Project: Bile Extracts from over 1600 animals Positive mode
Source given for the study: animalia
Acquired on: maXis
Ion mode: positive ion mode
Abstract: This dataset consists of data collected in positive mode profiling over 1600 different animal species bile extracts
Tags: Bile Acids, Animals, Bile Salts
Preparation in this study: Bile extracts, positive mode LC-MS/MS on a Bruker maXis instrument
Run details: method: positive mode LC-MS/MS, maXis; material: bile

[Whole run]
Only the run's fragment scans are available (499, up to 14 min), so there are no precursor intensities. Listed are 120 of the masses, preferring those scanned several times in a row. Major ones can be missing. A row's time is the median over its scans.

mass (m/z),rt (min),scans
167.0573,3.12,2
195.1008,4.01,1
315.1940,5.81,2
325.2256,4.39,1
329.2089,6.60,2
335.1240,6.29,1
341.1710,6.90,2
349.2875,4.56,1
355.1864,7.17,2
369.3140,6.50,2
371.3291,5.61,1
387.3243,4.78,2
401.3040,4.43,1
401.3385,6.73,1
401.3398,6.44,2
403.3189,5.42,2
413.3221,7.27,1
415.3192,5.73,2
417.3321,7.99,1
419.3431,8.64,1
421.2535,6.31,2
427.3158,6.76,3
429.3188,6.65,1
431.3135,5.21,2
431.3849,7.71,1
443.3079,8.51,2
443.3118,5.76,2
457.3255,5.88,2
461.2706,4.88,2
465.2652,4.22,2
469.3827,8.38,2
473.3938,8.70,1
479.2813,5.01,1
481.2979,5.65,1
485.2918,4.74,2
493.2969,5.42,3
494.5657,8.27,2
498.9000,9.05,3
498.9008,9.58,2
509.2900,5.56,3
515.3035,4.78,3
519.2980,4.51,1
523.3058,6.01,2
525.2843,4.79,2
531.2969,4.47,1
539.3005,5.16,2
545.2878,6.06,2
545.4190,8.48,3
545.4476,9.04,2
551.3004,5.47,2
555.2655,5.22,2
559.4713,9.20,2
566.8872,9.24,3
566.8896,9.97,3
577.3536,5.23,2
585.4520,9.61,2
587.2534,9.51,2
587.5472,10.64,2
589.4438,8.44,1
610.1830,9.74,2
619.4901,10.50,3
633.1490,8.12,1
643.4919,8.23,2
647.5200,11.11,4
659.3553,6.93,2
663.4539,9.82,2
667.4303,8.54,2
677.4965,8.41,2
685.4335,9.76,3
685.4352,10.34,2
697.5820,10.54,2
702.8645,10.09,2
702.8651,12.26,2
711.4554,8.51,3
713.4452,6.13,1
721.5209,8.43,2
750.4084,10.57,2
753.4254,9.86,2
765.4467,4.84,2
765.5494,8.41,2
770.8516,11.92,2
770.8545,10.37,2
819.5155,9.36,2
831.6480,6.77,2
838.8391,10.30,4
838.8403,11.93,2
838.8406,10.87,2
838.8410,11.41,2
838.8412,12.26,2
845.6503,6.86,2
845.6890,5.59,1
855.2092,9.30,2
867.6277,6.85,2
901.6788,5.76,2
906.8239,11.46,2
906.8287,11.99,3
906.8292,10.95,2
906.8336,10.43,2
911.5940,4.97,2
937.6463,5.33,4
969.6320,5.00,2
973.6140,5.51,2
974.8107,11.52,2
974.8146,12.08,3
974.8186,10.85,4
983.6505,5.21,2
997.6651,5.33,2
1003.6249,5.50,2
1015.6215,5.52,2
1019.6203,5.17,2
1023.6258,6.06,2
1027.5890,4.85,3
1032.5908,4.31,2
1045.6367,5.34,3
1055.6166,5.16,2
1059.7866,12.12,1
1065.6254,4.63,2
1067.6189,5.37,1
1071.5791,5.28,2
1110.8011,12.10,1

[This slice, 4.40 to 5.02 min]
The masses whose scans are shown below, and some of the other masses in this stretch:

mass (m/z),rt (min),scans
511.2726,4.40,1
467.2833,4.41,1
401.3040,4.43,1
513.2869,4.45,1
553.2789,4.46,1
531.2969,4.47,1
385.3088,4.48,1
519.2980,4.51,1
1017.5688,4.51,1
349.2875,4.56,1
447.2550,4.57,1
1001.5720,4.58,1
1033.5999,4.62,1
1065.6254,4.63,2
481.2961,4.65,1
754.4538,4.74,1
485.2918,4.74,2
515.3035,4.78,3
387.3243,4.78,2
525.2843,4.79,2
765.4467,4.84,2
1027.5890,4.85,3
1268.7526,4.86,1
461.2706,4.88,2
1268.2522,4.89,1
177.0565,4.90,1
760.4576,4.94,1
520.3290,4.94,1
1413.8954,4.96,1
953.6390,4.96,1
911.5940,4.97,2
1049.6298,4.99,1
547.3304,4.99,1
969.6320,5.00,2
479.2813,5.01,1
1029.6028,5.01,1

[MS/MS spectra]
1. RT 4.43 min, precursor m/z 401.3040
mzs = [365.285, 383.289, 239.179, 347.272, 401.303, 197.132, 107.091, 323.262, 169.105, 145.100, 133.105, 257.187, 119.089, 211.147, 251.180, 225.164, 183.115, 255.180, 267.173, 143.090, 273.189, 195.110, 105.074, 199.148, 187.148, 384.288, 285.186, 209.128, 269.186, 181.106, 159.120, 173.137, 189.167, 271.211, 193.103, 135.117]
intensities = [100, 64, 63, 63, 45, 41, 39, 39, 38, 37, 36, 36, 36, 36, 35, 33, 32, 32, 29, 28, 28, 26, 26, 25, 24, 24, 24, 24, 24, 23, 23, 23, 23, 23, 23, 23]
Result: Ion formula C26H41O3+; adduct and structure open. Much of the strong signal is not assigned to this ion.

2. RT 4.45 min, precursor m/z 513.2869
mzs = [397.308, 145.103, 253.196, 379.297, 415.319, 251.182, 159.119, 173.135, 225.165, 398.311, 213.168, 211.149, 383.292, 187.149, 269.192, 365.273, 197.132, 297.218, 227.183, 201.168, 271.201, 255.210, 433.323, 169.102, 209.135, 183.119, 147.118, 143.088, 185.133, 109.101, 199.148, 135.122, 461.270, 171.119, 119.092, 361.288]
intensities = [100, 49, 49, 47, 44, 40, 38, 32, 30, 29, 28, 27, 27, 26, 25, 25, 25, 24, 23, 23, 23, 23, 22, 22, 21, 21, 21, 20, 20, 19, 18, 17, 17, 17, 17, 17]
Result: Ion formula C27H45O7S+; adduct and structure open. Class: Steroids and steroid derivatives.
Annotated peaks:
  109.101: C8H13+
  143.088: C8H15S+
  145.103: C8H17S+
  147.118: C8H19S+
  159.119: C9H19S+
  169.102: C13H13+
  171.119: C10H19S+
  173.135: C10H21S+
  183.119: C11H19S+
  185.133: C14H17+
  187.149: C14H19+
  197.132: C15H17+
  199.148: C15H19+
  201.168: C12H25S+
  209.135: C13H21S+
  213.168: C13H25S+
  227.183: C14H27S+
  251.182: C16H27S+
  255.210: C19H27+
  297.218: C21H29O+
  365.273: C19H41O4S+
  383.292: C26H39O2+
  415.319: C27H43O3+ (H2O4S lost)

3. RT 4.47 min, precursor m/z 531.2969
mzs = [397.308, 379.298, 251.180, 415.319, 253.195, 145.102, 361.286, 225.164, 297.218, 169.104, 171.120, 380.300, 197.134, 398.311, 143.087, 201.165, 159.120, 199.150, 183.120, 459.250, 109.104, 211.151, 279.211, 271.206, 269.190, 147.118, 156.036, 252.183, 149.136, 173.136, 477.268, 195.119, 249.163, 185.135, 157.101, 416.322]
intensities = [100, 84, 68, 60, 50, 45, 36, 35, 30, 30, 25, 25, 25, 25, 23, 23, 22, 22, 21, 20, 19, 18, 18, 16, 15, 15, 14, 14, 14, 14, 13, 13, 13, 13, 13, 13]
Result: Ion formula C27H47O8S+; adduct and structure open. Class: Steroids and steroid derivatives.
Annotated peaks:
  143.087: C11H11+
  145.102: C11H13+
  147.118: C11H15+
  157.101: C12H13+
  159.120: C9H19S+
  169.104: C10H17S+
  171.120: C10H19S+
  173.136: C10H21S+
  183.120: C11H19S+
  185.135: C11H21S+
  195.119: C12H19S+
  197.134: C12H21S+
  211.151: C13H23S+
  225.164: C17H21+
  249.163: C19H21+
  251.180: C19H23+
  253.195: C19H25+
  269.190: C19H25O+
  279.211: C21H27+
  477.268: C27H41O5S+ (3 H2O lost)

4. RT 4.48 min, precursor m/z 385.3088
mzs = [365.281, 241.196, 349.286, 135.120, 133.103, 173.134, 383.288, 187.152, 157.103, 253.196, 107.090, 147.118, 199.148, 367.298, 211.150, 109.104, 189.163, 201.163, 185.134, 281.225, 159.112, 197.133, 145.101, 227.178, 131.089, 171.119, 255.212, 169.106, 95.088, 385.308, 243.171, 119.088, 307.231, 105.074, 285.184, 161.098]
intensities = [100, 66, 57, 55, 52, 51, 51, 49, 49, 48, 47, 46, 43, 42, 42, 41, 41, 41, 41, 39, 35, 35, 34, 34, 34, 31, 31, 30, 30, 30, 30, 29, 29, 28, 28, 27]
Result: Ion formula C26H41O2+; adduct and structure open.

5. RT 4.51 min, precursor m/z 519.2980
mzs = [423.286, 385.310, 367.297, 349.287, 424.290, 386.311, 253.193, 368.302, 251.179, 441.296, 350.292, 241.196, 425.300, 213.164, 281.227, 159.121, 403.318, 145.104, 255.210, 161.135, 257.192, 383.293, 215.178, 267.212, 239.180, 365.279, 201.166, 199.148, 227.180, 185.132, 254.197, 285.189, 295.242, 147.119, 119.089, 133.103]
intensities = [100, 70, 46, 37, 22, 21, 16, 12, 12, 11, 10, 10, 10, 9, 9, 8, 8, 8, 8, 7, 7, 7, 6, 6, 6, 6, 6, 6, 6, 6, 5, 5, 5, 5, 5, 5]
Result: Ion formula C26H47O8S+; adduct and structure open. Much of the strong signal is not assigned to this ion.

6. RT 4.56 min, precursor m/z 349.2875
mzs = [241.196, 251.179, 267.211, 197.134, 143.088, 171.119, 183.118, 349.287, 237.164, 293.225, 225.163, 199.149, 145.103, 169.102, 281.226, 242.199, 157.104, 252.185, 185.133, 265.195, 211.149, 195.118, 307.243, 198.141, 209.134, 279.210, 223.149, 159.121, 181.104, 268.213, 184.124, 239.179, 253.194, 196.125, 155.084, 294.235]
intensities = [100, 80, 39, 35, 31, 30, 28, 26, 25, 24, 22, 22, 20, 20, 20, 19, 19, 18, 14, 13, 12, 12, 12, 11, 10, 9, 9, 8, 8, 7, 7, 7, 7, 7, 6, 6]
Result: Ion formula probably C26H37+. May be an in-source fragment.
Annotated peaks:
  155.084: C12H11+
  169.102: C13H13+
  183.118: C14H15+
  185.133: C14H17+
  195.118: C15H15+
  199.149: C15H19+
  209.134: C16H17+
  211.149: C16H19+
  223.149: C17H19+
  225.163: C17H21+
  237.164: C18H21+
  239.179: C18H23+
  241.196: C18H25+
  251.179: C19H23+ (C7H14 lost)
  253.194: C19H25+ (C7H12 lost)
  265.195: C20H25+ (C6H12 lost)
  267.211: C20H27+ (C6H10 lost)
  279.210: C21H27+ (C5H10 lost)
  281.226: C21H29+ (C5H8 lost)
  293.225: C22H29+ (C4H8 lost)
  307.243: C23H31+ (C3H6 lost)
  349.287: C26H37+ precursor

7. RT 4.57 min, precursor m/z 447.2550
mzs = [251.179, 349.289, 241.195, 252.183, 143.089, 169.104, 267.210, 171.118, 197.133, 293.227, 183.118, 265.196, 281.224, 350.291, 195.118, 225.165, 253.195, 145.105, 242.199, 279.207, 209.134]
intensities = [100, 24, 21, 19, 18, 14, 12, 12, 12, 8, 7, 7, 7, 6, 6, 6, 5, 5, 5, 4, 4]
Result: Ion formula probably C22H39O9+. A better scan would help confirm this.
Annotated peaks:
  171.118: C13H15+
  183.118: C14H15+
  195.118: C15H15+
  197.133: C15H17+
  209.134: C16H17+
  225.165: C17H21+
  241.195: C18H25+
  251.179: C19H23+
  253.195: C19H25+
  265.196: C20H25+
  267.210: C20H27+
  281.224: C21H29+

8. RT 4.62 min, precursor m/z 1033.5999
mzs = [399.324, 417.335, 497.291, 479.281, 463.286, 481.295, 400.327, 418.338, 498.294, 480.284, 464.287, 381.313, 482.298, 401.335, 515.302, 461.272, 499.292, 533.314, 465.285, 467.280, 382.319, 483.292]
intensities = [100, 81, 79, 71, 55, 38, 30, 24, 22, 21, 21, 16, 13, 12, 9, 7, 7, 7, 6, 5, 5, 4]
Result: Ion formula C52H91N2O14S2+; adduct and structure open. What was isolated is the M+2 isotope of that ion.

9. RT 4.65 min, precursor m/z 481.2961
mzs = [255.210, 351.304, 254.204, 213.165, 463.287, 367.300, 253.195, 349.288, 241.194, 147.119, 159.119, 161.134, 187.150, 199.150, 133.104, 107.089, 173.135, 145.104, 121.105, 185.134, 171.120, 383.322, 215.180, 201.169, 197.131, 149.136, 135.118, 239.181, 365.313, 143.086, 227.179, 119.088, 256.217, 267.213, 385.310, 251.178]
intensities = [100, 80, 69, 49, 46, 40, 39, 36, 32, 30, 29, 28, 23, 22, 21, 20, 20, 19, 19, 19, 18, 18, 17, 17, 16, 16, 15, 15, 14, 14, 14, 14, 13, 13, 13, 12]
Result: C27H45O5S+; most likely C27H48O7S as [M+H-2H2O]+. No structure assigned. Class: Steroids and steroid derivatives.
Annotated peaks:
  119.088: C6H15S+
  133.104: C7H17S+
  135.118: C10H15+
  143.086: C11H11+
  145.104: C8H17S+
  147.119: C8H19S+
  159.119: C9H19S+
  161.134: C9H21S+
  171.120: C10H19S+
  173.135: C10H21S+
  185.134: C11H21S+
  187.150: C11H23S+
  197.131: C15H17+
  213.165: C16H21+
  215.180: C16H23+
  227.179: C17H23+
  241.194: C18H25+
  251.178: C19H23+
  253.195: C19H25+
  255.210: C19H27+
  349.288: C26H37+
  463.287: C27H43O4S+ (H2O lost)

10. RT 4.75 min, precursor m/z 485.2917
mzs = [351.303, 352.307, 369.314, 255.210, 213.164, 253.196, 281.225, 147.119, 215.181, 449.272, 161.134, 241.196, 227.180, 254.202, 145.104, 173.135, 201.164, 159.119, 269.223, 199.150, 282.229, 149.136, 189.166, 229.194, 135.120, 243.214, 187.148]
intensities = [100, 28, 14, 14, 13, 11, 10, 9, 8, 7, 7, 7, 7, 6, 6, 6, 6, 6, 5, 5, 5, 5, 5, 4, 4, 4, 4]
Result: Ion formula C26H45O6S+; adduct and structure open. Much of the strong signal is not assigned to this ion.

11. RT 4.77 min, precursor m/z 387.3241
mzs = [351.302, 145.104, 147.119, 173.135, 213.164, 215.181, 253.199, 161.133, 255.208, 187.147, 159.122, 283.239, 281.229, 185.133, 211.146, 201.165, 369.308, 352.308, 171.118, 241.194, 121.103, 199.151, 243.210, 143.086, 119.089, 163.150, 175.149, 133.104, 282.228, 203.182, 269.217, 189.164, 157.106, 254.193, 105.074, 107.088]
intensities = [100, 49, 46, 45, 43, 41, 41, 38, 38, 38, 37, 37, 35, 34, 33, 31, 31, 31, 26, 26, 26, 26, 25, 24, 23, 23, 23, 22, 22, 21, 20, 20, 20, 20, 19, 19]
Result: C26H43O2+; most likely C26H46O4 as [M+H-2H2O]+. No structure assigned.

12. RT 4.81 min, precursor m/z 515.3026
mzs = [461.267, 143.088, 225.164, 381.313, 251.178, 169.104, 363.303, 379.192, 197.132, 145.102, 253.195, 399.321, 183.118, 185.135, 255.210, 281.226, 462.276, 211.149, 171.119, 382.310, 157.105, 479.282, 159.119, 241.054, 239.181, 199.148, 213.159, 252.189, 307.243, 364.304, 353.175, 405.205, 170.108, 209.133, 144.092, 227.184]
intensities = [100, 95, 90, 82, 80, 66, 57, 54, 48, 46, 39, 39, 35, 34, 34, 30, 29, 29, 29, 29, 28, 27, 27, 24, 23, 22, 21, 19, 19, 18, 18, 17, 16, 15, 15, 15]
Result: Ion formula C27H47O7S+; adduct and structure open. Class: Steroids and steroid derivatives. A better scan would help confirm this.
Annotated peaks:
  143.088: C8H15S+
  145.102: C11H13+
  157.105: C9H17S+
  159.119: C9H19S+
  169.104: C10H17S+
  171.119: C10H19S+
  183.118: C14H15+
  185.135: C11H21S+
  197.132: C15H17+
  199.148: C15H19+
  209.133: C16H17+
  225.164: C17H21+
  227.184: C14H27S+
  241.054: C11H13O4S+
  251.178: C19H23+
  253.195: C19H25+
  255.210: C19H27+
  281.226: C21H29+
  307.243: C20H35S+
  353.175: C19H29O4S+
  461.267: C27H41O4S+ (3 H2O lost)
  479.282: C27H43O5S+ (2 H2O lost)

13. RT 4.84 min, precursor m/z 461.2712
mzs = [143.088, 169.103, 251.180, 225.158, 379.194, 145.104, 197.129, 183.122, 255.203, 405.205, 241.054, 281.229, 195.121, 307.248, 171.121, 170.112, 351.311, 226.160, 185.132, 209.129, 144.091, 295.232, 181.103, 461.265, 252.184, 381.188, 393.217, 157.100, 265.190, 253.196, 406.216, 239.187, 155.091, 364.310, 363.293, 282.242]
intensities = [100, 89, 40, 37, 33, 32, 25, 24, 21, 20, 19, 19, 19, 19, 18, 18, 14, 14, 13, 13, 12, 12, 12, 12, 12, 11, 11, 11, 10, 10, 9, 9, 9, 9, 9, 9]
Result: Ion formula probably C27H41O4S+. Another ion of the same compound would help confirm this.
Annotated peaks:
  143.088: C8H15S+
  145.104: C8H17S+
  157.100: C12H13+
  169.103: C10H17S+
  171.121: C10H19S+
  181.103: C11H17S+
  183.122: C11H19S+
  185.132: C14H17+
  195.121: C12H19S+
  241.054: C11H13O4S+
  251.180: C19H23+
  281.229: C18H33S+
  307.248: C20H35S+
  379.194: C21H31O4S+ (C6H10 lost)
  381.188: C24H29O2S+

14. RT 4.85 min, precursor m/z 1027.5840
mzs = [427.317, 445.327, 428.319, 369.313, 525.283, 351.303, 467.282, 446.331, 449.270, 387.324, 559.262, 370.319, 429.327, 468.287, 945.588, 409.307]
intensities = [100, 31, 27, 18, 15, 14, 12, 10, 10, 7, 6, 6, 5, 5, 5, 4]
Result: C52H92NaO14S2+; most likely C26H46O7S as [2M+Na]+. No structure assigned. Another ion of the same compound would help confirm this.

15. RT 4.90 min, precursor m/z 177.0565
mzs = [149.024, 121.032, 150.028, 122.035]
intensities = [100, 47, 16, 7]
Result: Ion formula probably C7H13O3S+. May be an in-source fragment. Much of the strong signal is not assigned to this ion.

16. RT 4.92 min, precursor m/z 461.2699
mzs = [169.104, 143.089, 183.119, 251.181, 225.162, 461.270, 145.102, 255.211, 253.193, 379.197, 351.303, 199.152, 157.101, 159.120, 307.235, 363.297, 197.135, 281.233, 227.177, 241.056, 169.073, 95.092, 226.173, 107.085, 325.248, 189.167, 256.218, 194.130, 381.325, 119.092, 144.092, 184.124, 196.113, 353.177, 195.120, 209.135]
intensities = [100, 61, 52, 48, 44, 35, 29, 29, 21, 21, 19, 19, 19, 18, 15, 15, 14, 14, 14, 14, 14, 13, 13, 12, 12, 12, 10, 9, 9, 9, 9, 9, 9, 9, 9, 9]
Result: Mass differences fit H3PO4 to 363.297. Small ions: 145.102 C11H13+.

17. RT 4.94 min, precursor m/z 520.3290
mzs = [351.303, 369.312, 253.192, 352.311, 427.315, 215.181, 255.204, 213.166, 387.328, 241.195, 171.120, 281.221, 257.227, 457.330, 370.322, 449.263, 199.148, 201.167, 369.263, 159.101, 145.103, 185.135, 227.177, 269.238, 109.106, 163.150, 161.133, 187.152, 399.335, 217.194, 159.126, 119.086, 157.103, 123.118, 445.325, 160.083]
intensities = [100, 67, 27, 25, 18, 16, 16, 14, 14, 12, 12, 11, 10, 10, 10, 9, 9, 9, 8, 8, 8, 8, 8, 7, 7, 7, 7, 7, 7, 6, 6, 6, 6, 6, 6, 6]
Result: Ion formula probably C26H50NO7S+.

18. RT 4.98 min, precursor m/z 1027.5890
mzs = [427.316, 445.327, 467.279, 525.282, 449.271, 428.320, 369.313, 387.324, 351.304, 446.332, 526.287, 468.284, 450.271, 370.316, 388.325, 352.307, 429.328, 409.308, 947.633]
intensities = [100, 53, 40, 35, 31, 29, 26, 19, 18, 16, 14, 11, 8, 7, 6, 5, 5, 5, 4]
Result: Ion formula probably C52H92NaO14S2+. Another ion of the same compound would help confirm this.

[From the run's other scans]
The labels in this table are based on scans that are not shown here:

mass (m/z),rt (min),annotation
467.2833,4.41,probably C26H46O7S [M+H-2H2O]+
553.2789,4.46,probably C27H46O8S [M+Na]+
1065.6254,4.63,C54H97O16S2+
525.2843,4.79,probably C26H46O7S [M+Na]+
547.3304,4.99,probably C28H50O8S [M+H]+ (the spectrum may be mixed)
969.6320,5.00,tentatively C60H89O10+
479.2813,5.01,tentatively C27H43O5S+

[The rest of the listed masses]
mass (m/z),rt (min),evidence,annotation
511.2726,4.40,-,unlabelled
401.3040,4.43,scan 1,probably C26H41O3+ (the spectrum may be mixed)
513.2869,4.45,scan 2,C27H45O7S+
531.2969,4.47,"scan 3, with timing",probably [M+H]+ of the molecule that gives 553.2789 (C27H46O8S)
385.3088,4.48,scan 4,probably C26H41O2+
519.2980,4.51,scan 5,probably C26H47O8S+ (the spectrum may be mixed)
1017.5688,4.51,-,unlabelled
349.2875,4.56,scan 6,tentatively C26H37+
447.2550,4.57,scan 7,tentatively C22H39O9+
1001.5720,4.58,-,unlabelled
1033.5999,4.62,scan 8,perhaps an isotope peak of C52H91N2O14S2+
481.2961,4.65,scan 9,probably C27H48O7S [M+H-2H2O]+
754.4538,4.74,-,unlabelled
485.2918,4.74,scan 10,probably C26H45O6S+ (the spectrum may be mixed)
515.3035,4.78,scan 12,probably C27H47O7S+
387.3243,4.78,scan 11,probably C26H46O4 [M+H-2H2O]+
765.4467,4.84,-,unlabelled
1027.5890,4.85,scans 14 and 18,probably C26H46O7S [2M+Na]+
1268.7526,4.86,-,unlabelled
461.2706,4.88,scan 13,tentatively C27H41O4S+
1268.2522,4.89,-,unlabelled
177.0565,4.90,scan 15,tentatively C7H13O3S+ (the spectrum may be mixed)
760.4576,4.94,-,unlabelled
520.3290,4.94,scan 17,tentatively C26H50NO7S+
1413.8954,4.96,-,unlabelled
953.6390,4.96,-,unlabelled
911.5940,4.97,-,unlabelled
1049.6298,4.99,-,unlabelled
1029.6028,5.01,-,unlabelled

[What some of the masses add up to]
- At 4.46 min, 2 masses probably come from one molecule, C27H46O8S: 553.2789 [M+Na]+ and 531.2969 [M+H]+.